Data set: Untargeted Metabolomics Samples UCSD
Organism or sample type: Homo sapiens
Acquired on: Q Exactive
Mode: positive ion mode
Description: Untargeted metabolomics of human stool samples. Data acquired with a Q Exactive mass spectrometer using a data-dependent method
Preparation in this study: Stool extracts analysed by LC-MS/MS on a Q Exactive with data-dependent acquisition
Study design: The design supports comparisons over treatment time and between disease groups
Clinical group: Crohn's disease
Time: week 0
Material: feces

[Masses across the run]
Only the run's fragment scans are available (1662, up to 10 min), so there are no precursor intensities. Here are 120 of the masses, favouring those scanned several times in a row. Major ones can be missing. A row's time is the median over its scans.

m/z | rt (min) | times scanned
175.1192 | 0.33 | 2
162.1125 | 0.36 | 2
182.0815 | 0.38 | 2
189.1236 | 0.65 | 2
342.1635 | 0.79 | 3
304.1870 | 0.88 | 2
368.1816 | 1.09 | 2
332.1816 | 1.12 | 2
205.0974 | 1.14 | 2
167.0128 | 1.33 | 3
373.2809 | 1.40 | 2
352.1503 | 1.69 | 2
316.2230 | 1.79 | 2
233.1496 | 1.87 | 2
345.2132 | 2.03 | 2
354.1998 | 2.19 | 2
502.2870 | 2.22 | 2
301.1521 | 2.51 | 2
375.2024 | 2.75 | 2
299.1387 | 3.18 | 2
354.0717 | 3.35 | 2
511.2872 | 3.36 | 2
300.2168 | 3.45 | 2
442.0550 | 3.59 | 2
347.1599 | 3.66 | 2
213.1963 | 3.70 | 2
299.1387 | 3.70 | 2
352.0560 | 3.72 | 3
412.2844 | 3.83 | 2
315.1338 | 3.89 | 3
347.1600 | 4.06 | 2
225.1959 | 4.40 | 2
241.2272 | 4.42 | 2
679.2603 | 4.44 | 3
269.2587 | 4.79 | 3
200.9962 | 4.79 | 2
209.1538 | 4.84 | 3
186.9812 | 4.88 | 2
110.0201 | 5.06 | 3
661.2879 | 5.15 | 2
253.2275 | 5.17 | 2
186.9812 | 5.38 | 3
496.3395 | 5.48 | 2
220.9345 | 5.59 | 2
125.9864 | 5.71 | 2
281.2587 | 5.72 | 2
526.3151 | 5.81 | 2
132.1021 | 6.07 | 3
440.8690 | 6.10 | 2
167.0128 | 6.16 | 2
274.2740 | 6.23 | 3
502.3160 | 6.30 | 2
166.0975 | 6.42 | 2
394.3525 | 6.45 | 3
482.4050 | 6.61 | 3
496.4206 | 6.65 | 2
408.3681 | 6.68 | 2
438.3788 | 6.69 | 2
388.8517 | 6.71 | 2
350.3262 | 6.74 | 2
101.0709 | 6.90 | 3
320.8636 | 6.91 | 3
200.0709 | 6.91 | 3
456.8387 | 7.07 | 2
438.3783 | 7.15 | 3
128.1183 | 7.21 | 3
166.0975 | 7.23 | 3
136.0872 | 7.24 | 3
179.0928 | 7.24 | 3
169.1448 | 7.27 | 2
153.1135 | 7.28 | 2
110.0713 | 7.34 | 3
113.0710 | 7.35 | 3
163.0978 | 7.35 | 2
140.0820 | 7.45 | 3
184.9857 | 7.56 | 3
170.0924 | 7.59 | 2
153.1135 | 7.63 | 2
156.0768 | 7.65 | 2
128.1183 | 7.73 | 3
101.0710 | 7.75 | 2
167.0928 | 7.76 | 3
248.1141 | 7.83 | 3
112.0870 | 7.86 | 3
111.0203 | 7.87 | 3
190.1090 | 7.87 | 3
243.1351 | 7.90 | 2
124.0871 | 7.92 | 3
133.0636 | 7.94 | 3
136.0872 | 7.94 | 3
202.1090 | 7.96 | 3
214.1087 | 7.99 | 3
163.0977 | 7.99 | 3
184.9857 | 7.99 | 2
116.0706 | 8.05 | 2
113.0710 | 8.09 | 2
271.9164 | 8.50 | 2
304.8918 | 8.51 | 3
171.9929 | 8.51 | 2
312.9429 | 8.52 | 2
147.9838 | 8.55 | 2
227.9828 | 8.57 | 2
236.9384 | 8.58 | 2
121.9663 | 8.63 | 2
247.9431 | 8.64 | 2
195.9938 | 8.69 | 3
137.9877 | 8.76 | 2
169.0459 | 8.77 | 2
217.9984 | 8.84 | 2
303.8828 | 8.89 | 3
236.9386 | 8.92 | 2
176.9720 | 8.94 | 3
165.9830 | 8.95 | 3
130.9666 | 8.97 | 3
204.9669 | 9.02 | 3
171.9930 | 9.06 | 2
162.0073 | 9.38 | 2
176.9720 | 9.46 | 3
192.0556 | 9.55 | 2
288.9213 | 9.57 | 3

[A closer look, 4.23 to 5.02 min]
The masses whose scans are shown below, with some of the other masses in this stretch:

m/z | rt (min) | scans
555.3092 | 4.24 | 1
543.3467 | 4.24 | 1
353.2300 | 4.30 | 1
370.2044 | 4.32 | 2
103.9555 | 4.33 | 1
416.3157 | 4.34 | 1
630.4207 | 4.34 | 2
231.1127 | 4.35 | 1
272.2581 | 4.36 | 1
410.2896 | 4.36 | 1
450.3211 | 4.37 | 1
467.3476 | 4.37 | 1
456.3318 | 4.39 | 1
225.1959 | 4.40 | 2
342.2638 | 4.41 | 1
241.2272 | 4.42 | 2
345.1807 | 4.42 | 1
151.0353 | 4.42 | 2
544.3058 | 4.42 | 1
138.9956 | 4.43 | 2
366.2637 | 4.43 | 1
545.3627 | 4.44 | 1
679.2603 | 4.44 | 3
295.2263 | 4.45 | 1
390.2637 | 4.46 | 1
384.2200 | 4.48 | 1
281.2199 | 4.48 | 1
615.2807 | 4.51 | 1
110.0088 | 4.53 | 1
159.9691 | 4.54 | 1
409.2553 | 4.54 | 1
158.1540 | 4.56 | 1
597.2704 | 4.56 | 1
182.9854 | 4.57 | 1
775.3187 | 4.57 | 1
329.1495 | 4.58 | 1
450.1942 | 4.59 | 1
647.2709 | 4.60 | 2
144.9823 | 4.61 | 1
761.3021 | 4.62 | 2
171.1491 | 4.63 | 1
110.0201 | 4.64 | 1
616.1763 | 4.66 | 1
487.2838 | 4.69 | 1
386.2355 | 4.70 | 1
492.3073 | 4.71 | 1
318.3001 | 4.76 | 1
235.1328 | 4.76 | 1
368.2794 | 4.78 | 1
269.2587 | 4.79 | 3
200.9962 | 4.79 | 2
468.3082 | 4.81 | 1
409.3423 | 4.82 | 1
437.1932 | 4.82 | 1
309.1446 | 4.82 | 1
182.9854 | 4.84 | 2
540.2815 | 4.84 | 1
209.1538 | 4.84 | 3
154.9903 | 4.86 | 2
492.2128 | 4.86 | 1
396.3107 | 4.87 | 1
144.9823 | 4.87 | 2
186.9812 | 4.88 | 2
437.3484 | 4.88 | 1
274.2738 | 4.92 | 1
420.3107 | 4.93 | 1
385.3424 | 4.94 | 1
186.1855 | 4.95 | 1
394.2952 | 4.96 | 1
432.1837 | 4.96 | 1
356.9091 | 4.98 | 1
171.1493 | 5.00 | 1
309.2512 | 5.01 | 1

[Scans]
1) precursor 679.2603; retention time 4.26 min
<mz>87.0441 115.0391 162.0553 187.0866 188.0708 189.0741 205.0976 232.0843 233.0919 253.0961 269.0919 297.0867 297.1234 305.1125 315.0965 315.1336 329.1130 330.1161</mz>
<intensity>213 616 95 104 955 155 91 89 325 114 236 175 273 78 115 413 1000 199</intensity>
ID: Fragments with one fitting formula: 115.0391 C5H7O3+, 87.0441 C4H7O2+.

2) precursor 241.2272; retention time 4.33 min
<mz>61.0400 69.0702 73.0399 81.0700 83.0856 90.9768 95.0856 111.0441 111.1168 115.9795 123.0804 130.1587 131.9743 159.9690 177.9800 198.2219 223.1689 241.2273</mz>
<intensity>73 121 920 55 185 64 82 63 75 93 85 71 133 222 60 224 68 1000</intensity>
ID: Best ion formula, uncertain: C14H29N2O+.
Peaks:
- 241.2273 precursor
- 198.2219 C13H28N+ (loss of HNCO)
- 130.1587 C8H20N+ (loss of C6H9NO)
- 123.0804 C8H11O+
- 111.1168 C8H15+ (loss of C6H14N2O)
- 95.0856 C7H11+ (loss of C7H18N2O)
- 83.0856 C6H11+ (loss of C8H18N2O)
- 81.0700 C6H9+ (loss of C8H20N2O)
- 73.0399 C2H5N2O+ (loss of C12H24)
- 69.0702 C5H9+ (loss of C9H20N2O)

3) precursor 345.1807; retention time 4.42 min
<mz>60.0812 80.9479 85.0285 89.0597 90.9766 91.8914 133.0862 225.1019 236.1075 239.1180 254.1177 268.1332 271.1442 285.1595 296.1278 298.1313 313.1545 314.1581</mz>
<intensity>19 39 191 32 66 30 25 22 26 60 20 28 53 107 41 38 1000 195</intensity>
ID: Ion C19H25N2O4+, likely [M+H]+ of C19H24N2O4; structure open.
Peaks:
- 313.1545 C18H21N2O3+ (loss of CH4O)
- 296.1278 C18H18NO3+
- 285.1595 C17H21N2O2+ (loss of C2H4O2)
- 271.1442 C16H19N2O2+ (loss of C3H6O2)
- 239.1180 C15H15N2O+ (loss of C4H10O3)
- 85.0285 C4H5O2+

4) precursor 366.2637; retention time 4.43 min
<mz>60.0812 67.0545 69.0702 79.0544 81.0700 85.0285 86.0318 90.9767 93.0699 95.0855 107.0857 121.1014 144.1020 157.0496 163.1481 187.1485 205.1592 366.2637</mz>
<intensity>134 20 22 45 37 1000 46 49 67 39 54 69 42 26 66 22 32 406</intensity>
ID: CAR 14:3, C21H35NO4, [M+H]+; acylcarnitine by its class-specific fragments.
Peaks:
- 366.2637 precursor
- 163.1481 C12H19+
- 144.1020 C7H14NO2+
- 121.1014 C9H13+
- 107.0857 C8H11+
- 93.0699 C7H9+
- 85.0285 C4H5O2+
- 79.0544 C6H7+
- 60.0812 C3H10N+

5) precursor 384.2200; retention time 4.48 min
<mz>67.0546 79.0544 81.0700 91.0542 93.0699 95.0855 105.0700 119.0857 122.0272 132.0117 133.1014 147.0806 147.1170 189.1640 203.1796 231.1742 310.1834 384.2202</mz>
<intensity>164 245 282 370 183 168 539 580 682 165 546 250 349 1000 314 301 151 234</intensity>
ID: Ion C20H34NO4S+, likely [M+H]+ of C20H33NO4S; structure open.
Peaks:
- 384.2202 precursor
- 310.1834 C17H28NO2S+ (loss of C3H6O2)
- 231.1742 C16H23O+ (loss of C4H11NO3S)
- 203.1796 C15H23+ (loss of C5H11NO4S)
- 189.1640 C14H21+ (loss of C6H13NO4S)
- 147.1170 C11H15+
- 147.0806 C10H11O+
- 133.1014 C10H13+
- 132.0117 C4H6NO2S+
- 122.0272 C3H8NO2S+
- 119.0857 C9H11+
- 105.0700 C8H9+
- 95.0855 C7H11+
- 93.0699 C7H9+
- 91.0542 C7H7+
- 81.0700 C6H9+
- 79.0544 C6H7+
- 67.0546 C5H7+

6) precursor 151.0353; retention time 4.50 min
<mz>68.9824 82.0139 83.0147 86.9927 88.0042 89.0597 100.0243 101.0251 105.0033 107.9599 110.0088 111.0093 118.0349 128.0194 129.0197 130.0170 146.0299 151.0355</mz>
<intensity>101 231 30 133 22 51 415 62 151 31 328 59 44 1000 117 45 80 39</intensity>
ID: Probably not a sample metabolite as such: magnesium adduct ion, MgC5H7N2O2+.

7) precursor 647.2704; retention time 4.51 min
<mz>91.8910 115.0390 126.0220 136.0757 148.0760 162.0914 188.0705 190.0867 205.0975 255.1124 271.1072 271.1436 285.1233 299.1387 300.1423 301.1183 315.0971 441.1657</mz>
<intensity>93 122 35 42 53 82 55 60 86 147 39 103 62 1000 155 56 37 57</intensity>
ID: Fragments with one fitting formula: 115.0390 C5H7O3+.

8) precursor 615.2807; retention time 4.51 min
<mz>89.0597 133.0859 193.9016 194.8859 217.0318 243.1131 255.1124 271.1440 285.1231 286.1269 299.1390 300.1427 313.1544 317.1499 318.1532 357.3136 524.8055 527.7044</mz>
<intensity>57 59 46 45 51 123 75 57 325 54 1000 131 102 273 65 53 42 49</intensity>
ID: Best ion formula, uncertain: C34H39N4O7+.
Peaks:
- 317.1499 C17H21N2O4+
- 313.1544 C18H21N2O3+
- 299.1390 C17H19N2O3+
- 285.1231 C16H17N2O3+
- 271.1440 C16H19N2O2+
- 255.1124 C15H15N2O2+
- 243.1131 C14H15N2O2+

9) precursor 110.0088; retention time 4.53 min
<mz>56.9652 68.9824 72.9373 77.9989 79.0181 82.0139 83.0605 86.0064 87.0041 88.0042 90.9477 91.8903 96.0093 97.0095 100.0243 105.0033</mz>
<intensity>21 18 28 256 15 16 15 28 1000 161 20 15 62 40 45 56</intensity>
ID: Probably not a sample metabolite as such: magnesium adduct ion, MgC3H4NO2+.

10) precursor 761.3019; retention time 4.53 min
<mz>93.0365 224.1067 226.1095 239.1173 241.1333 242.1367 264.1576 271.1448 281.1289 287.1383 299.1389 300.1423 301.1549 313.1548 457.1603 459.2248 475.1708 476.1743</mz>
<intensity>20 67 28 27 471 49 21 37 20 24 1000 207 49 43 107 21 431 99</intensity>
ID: Ion C39H45N4O12+, likely [M+H]+ of C39H44N4O12; structure open. Class: Tetrapyrroles and derivatives.
Peaks:
- 475.1708 C23H27N2O9+
- 457.1603 C23H25N2O8+
- 313.1548 C18H21N2O3+
- 301.1549 C17H21N2O3+
- 299.1389 C17H19N2O3+
- 241.1333 C15H17N2O+
- 224.1067 C15H14NO+
Ranked candidates for C39H44N4O12 [M+H]+:
- Bilirubin glucuronide, C=CC1=C(C)C(=Cc2[nH]c(Cc3[nH]c(C=C4NC(=O)C(C)=C4C=C)c(C)c3CCC(=O)O)c(CCC(=O)OC3OC(C(=O)O)C(O)C(O)C3O)c2C)NC1=O: 25%
- mono(glucosyluronic acid)bilirubin, C=CC1=C(C)C(=Cc2[nH]c(Cc3[nH]c(C=C4NC(=O)C(C)=C4C=C)c(C)c3CCC(=O)OC3OC(C(=O)O)C(O)C(O)C3O)c(CCC(=O)O)c2C)NC1=O: 21%
- C=CC1=C(C)C(=Cc2[nH]c(Cc3[nH]c(C=C4NC(=O)C(C)=C4C=C)c(C)c3CCC(=O)O)c(CCC(=O)OC3C(O)OC(C(=O)O)C(O)C3O)c2C)NC1=O: 6%
- not listed: 48%

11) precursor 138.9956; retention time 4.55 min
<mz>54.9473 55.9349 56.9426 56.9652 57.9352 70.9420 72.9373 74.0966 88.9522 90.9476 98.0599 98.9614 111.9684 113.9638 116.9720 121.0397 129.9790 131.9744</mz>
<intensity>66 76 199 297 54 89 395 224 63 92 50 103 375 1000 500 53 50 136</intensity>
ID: Reads as inorganic or metal-containing ion.

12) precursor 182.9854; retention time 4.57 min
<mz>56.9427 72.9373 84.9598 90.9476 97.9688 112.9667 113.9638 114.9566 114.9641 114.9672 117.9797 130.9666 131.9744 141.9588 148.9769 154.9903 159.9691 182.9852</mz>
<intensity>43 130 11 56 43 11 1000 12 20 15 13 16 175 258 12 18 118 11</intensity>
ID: Reads as inorganic or metal-containing ion.

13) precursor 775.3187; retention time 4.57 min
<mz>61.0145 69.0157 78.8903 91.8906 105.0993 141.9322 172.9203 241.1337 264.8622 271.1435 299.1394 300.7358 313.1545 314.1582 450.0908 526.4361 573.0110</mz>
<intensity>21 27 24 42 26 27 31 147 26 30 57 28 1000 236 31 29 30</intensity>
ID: Ion C40H47N4O12+, likely [M+H]+ of C40H46N4O12; structure open. Class: Tetrapyrroles and derivatives.
Peaks:
- 313.1545 C18H21N2O3+
- 299.1394 C17H19N2O3+
- 241.1337 C15H17N2O+

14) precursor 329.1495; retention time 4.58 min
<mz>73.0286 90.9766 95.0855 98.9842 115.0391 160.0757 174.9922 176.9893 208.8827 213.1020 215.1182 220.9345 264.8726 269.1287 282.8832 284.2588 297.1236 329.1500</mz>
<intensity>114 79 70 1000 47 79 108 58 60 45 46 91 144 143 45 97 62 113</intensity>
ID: Mass differences fit C2H4O2 to 269.1287. Fragments with one fitting formula: 95.0855 C7H11+, 73.0286 C3H5O2+.

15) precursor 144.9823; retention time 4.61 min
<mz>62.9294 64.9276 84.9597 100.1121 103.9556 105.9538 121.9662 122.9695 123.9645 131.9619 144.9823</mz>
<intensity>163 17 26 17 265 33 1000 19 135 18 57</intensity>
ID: Reads as inorganic or metal-containing ion.

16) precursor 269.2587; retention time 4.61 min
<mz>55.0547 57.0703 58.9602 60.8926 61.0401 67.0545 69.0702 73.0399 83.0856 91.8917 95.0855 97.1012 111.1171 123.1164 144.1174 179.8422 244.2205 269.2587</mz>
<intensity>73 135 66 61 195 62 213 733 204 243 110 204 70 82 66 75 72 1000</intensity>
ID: Ion C16H33N2O+, likely [M+H]+ of C16H32N2O; structure open.
Peaks:
- 269.2587 precursor
- 123.1164 C9H15+ (loss of C7H18N2O)
- 111.1171 C8H15+ (loss of C8H18N2O)
- 97.1012 C7H13+ (loss of C9H20N2O)
- 95.0855 C7H11+ (loss of C9H22N2O)
- 83.0856 C6H11+ (loss of C10H22N2O)
- 73.0399 C2H5N2O+ (loss of C14H28)
- 69.0702 C5H9+
- 67.0545 C5H7+
- 57.0703 C4H9+
- 55.0547 C4H7+

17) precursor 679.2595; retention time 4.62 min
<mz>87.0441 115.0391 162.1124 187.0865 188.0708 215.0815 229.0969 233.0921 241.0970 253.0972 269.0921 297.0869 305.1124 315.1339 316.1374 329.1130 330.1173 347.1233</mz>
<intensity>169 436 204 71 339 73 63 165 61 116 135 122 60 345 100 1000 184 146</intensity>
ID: Fragments with one fitting formula: 162.1124 C7H16NO3+, 115.0391 C5H7O3+, 87.0441 C4H7O2+.

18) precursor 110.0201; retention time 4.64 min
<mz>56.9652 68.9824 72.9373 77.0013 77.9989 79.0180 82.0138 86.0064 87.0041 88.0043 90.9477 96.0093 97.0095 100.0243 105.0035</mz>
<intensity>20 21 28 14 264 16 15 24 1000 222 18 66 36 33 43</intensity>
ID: Reads as inorganic or metal-containing ion.

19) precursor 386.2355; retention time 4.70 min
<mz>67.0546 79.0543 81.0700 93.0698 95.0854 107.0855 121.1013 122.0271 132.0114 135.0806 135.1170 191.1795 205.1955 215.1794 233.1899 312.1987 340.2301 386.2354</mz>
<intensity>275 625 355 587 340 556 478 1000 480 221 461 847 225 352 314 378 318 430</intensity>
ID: Best ion formula, uncertain: C20H36NO4S+.
Peaks:
- 386.2354 precursor
- 340.2301 C19H34NO2S+ (loss of CH2O2)
- 312.1987 C17H30NO2S+ (loss of C3H6O2)
- 233.1899 C16H25O+ (loss of C4H11NO3S)
- 215.1794 C16H23+
- 205.1955 C15H25+ (loss of C5H11NO4S)
- 191.1795 C14H23+ (loss of C6H13NO4S)
- 135.1170 C10H15+
- 135.0806 C9H11O+
- 132.0114 C4H6NO2S+
- 122.0271 C3H8NO2S+
- 121.1013 C9H13+
- 107.0855 C8H11+
- 95.0854 C7H11+
- 93.0698 C7H9+
- 81.0700 C6H9+
- 79.0543 C6H7+
- 67.0546 C5H7+

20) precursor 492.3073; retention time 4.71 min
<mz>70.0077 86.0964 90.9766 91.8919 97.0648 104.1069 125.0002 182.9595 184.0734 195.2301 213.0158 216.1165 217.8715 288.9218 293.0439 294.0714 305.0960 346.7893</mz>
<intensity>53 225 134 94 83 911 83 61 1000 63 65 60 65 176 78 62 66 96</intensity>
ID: Level 3: LPC 16:2 | C24H46NO7P | [M+H]+.
Peaks:
- 213.0158 C5H10O7P+
- 184.0734 C5H15NO4P+
- 125.0002 C2H6O4P+
- 104.1069 C5H14NO+
- 97.0648 C6H9O+
- 86.0964 C5H12N+

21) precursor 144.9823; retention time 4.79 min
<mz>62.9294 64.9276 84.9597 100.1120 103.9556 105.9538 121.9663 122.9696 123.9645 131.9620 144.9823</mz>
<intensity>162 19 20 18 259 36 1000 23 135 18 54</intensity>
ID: Reads as inorganic or metal-containing ion.

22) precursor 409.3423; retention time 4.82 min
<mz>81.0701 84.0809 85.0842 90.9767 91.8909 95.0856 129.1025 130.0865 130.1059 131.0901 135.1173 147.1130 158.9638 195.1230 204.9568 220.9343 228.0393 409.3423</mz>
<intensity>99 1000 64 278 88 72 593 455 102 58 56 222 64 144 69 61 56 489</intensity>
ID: Ion C24H45N2O3+, likely [M+H]+ of C24H44N2O3; structure open.
Peaks:
- 409.3423 precursor
- 147.1130 C6H15N2O2+
- 135.1173 C10H15+
- 130.0865 C6H12NO2+
- 129.1025 C6H13N2O+
- 95.0856 C7H11+
- 84.0809 C5H10N+
- 81.0701 C6H9+

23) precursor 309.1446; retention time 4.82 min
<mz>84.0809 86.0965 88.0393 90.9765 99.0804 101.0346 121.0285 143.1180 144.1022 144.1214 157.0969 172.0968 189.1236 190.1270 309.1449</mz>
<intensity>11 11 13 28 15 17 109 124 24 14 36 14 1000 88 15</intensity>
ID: Ion C15H21N2O5+, likely [M+H]+ of C15H20N2O5; structure open.
Peaks:
- 309.1449 precursor
- 189.1236 C8H17N2O3+ (loss of C7H4O2)
- 143.1180 C7H15N2O+ (loss of C8H6O4)
- 121.0285 C7H5O2+ (loss of C8H16N2O3)
Ranked candidates for C15H20N2O5 [M+H]+:
- 2-acetamido-6-[(2-hydroxybenzoyl)amino]hexanoic acid, CC(=O)NC(CCCCNC(=O)c1ccccc1O)C(=O)O: 14%
- not listed: 86%

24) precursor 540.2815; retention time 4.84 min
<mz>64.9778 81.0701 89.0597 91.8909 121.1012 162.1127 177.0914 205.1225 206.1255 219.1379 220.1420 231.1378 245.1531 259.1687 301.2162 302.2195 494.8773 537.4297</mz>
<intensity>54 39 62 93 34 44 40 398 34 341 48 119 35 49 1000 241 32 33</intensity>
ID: Ion C27H42NO10+, likely [M+NH4]+ of C27H38O10; structure open. Class: Prenol lipids.
Peaks:
- 301.2162 C20H29O2+
- 259.1687 C17H23O2+
- 231.1378 C15H19O2+
- 219.1379 C14H19O2+
- 205.1225 C13H17O2+
- 177.0914 C11H13O2+
- 162.1127 C7H16NO3+
- 89.0597 C4H9O2+

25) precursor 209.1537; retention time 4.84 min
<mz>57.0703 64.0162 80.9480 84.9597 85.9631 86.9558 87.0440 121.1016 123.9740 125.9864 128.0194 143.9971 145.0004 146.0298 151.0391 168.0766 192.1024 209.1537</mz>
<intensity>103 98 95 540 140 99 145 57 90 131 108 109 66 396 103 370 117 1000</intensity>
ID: Best ion formula, uncertain: C13H21O2+. This spectrum alone may not be enough to confirm it. Much of the strong signal is not assigned to this ion.

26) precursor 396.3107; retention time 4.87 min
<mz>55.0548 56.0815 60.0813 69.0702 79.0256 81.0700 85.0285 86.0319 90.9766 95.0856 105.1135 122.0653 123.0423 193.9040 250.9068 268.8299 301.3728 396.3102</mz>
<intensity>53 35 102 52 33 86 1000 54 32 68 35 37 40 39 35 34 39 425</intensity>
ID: Ion formula C23H42NO4+; adduct and structure open. Class: Fatty Acyls. A better scan would help confirm this.
Peaks:
- 396.3102 precursor
- 95.0856 C7H11+
- 85.0285 C4H5O2+
- 81.0700 C6H9+
- 69.0702 C5H9+
- 60.0813 C3H10N+
- 55.0548 C4H7+

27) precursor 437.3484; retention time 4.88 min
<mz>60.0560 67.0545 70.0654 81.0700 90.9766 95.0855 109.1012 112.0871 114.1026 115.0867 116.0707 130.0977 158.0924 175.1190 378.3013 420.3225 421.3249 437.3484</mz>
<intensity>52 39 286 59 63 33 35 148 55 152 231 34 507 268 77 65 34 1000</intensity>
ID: Ion C24H45N4O3+, likely [M+H]+ of C24H44N4O3; structure open. Class: Carboxylic acids and derivatives.
Peaks:
- 437.3484 precursor
- 420.3225 C24H42N3O3+ (loss of NH3)
- 378.3013 C23H40NO3+ (loss of CH5N3)
- 175.1190 C6H15N4O2+
- 158.0924 C6H12N3O2+
- 130.0977 C5H12N3O+
- 116.0707 C5H10NO2+
- 115.0867 C5H11N2O+
- 114.1026 C5H12N3+
- 112.0871 C5H10N3+
- 109.1012 C8H13+
- 95.0855 C7H11+
- 81.0700 C6H9+
- 70.0654 C4H8N+
- 67.0545 C5H7+

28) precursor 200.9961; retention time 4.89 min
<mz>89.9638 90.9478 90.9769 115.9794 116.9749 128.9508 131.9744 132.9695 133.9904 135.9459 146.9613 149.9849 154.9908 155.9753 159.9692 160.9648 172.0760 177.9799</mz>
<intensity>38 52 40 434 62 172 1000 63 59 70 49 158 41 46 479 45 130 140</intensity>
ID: Reads as inorganic or metal-containing ion.

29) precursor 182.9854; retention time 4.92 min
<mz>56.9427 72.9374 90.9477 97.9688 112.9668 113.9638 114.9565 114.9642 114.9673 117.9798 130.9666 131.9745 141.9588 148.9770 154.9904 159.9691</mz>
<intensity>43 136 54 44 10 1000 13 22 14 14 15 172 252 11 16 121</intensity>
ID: Reads as inorganic or metal-containing ion.

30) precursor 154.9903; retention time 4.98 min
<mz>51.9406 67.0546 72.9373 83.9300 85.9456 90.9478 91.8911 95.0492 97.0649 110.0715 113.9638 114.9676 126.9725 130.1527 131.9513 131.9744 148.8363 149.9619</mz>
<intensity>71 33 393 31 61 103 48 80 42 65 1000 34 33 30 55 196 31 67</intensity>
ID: Reads as inorganic or metal-containing ion.

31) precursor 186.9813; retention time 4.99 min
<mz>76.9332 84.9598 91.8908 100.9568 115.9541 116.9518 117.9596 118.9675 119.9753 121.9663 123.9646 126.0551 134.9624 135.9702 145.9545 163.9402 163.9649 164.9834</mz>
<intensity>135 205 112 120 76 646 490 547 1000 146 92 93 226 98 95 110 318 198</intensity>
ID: Reads as inorganic or metal-containing ion.

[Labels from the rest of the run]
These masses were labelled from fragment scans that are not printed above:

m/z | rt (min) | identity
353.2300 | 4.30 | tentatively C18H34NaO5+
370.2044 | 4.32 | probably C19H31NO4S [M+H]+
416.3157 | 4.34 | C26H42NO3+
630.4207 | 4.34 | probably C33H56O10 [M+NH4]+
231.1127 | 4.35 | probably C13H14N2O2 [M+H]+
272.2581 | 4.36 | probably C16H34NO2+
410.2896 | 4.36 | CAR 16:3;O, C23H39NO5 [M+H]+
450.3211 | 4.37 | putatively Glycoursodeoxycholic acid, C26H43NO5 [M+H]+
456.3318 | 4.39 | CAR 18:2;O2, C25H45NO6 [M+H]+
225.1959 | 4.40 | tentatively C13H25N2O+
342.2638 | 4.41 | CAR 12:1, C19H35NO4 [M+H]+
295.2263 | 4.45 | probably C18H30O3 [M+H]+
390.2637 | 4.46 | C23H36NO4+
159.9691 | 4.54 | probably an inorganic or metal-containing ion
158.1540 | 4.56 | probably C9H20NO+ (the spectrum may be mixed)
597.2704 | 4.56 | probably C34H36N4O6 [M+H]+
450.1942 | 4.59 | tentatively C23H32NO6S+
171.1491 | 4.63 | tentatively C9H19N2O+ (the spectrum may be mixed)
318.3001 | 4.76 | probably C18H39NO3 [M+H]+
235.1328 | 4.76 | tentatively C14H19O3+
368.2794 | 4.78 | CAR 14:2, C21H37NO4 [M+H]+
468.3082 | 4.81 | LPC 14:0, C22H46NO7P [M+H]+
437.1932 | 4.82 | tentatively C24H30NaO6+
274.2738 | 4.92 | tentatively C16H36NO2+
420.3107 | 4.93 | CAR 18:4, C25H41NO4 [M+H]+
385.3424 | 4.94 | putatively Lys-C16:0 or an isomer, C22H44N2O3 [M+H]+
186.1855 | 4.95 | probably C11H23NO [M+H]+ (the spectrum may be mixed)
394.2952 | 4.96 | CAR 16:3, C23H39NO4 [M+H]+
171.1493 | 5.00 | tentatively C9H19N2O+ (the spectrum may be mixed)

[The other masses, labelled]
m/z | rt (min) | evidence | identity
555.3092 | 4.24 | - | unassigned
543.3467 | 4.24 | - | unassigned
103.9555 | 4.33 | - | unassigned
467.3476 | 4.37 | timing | probably [M+NH4]+ of the molecule that gives 450.3211 (putatively Glycoursodeoxycholic acid)
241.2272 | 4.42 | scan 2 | tentatively C14H29N2O+
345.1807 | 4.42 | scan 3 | probably C19H24N2O4 [M+H]+
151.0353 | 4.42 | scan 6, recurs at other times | probably a magnesium adduct ion (perhaps background, or a peak's tail)
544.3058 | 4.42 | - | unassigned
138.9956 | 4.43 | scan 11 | probably an inorganic or metal-containing ion
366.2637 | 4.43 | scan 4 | CAR 14:3, C21H35NO4 [M+H]+
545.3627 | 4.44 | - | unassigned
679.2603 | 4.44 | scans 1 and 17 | unassigned
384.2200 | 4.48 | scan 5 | probably C20H33NO4S [M+H]+
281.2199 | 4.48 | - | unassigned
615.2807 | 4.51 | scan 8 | tentatively C34H39N4O7+
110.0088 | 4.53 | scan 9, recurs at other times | probably a magnesium adduct ion (perhaps background, or a peak's tail)
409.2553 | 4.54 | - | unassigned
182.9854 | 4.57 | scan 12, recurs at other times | probably an inorganic or metal-containing ion (perhaps background, or a peak's tail)
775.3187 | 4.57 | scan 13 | probably C40H46N4O12 [M+H]+
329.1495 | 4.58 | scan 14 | unassigned
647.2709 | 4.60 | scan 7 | unassigned
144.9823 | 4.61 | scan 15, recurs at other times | probably an inorganic or metal-containing ion (perhaps background, or a peak's tail)
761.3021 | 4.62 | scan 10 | probably C39H44N4O12 [M+H]+
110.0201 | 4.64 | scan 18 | probably an inorganic or metal-containing ion
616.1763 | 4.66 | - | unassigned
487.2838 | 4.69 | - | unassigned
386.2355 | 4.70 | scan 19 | tentatively C20H36NO4S+
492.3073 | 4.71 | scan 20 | LPC 16:2, C24H46NO7P [M+H]+
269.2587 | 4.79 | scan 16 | probably C16H32N2O [M+H]+
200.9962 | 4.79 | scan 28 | probably an inorganic or metal-containing ion
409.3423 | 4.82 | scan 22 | probably C24H44N2O3 [M+H]+
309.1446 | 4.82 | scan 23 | probably C15H20N2O5 [M+H]+
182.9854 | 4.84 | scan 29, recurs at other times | probably an inorganic or metal-containing ion (perhaps background, or a peak's tail)
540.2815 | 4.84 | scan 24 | probably C27H38O10 [M+NH4]+
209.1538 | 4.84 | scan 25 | tentatively C13H21O2+ (the spectrum may be mixed)
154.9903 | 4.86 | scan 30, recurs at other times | probably an inorganic or metal-containing ion (perhaps background, or a peak's tail)
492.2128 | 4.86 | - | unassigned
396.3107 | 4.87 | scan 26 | probably C23H42NO4+
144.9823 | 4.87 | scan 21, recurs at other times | probably an inorganic or metal-containing ion (perhaps background, or a peak's tail)
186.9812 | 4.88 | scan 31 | probably an inorganic or metal-containing ion
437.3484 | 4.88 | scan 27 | probably C24H44N4O3 [M+H]+
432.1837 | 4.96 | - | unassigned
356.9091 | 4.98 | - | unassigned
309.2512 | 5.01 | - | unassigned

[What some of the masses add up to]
- At 4.37 min, 2 masses probably come from one molecule, putatively Glycoursodeoxycholic acid (C26H43NO5): 450.3211 [M+H]+ and 467.3476 [M+NH4]+.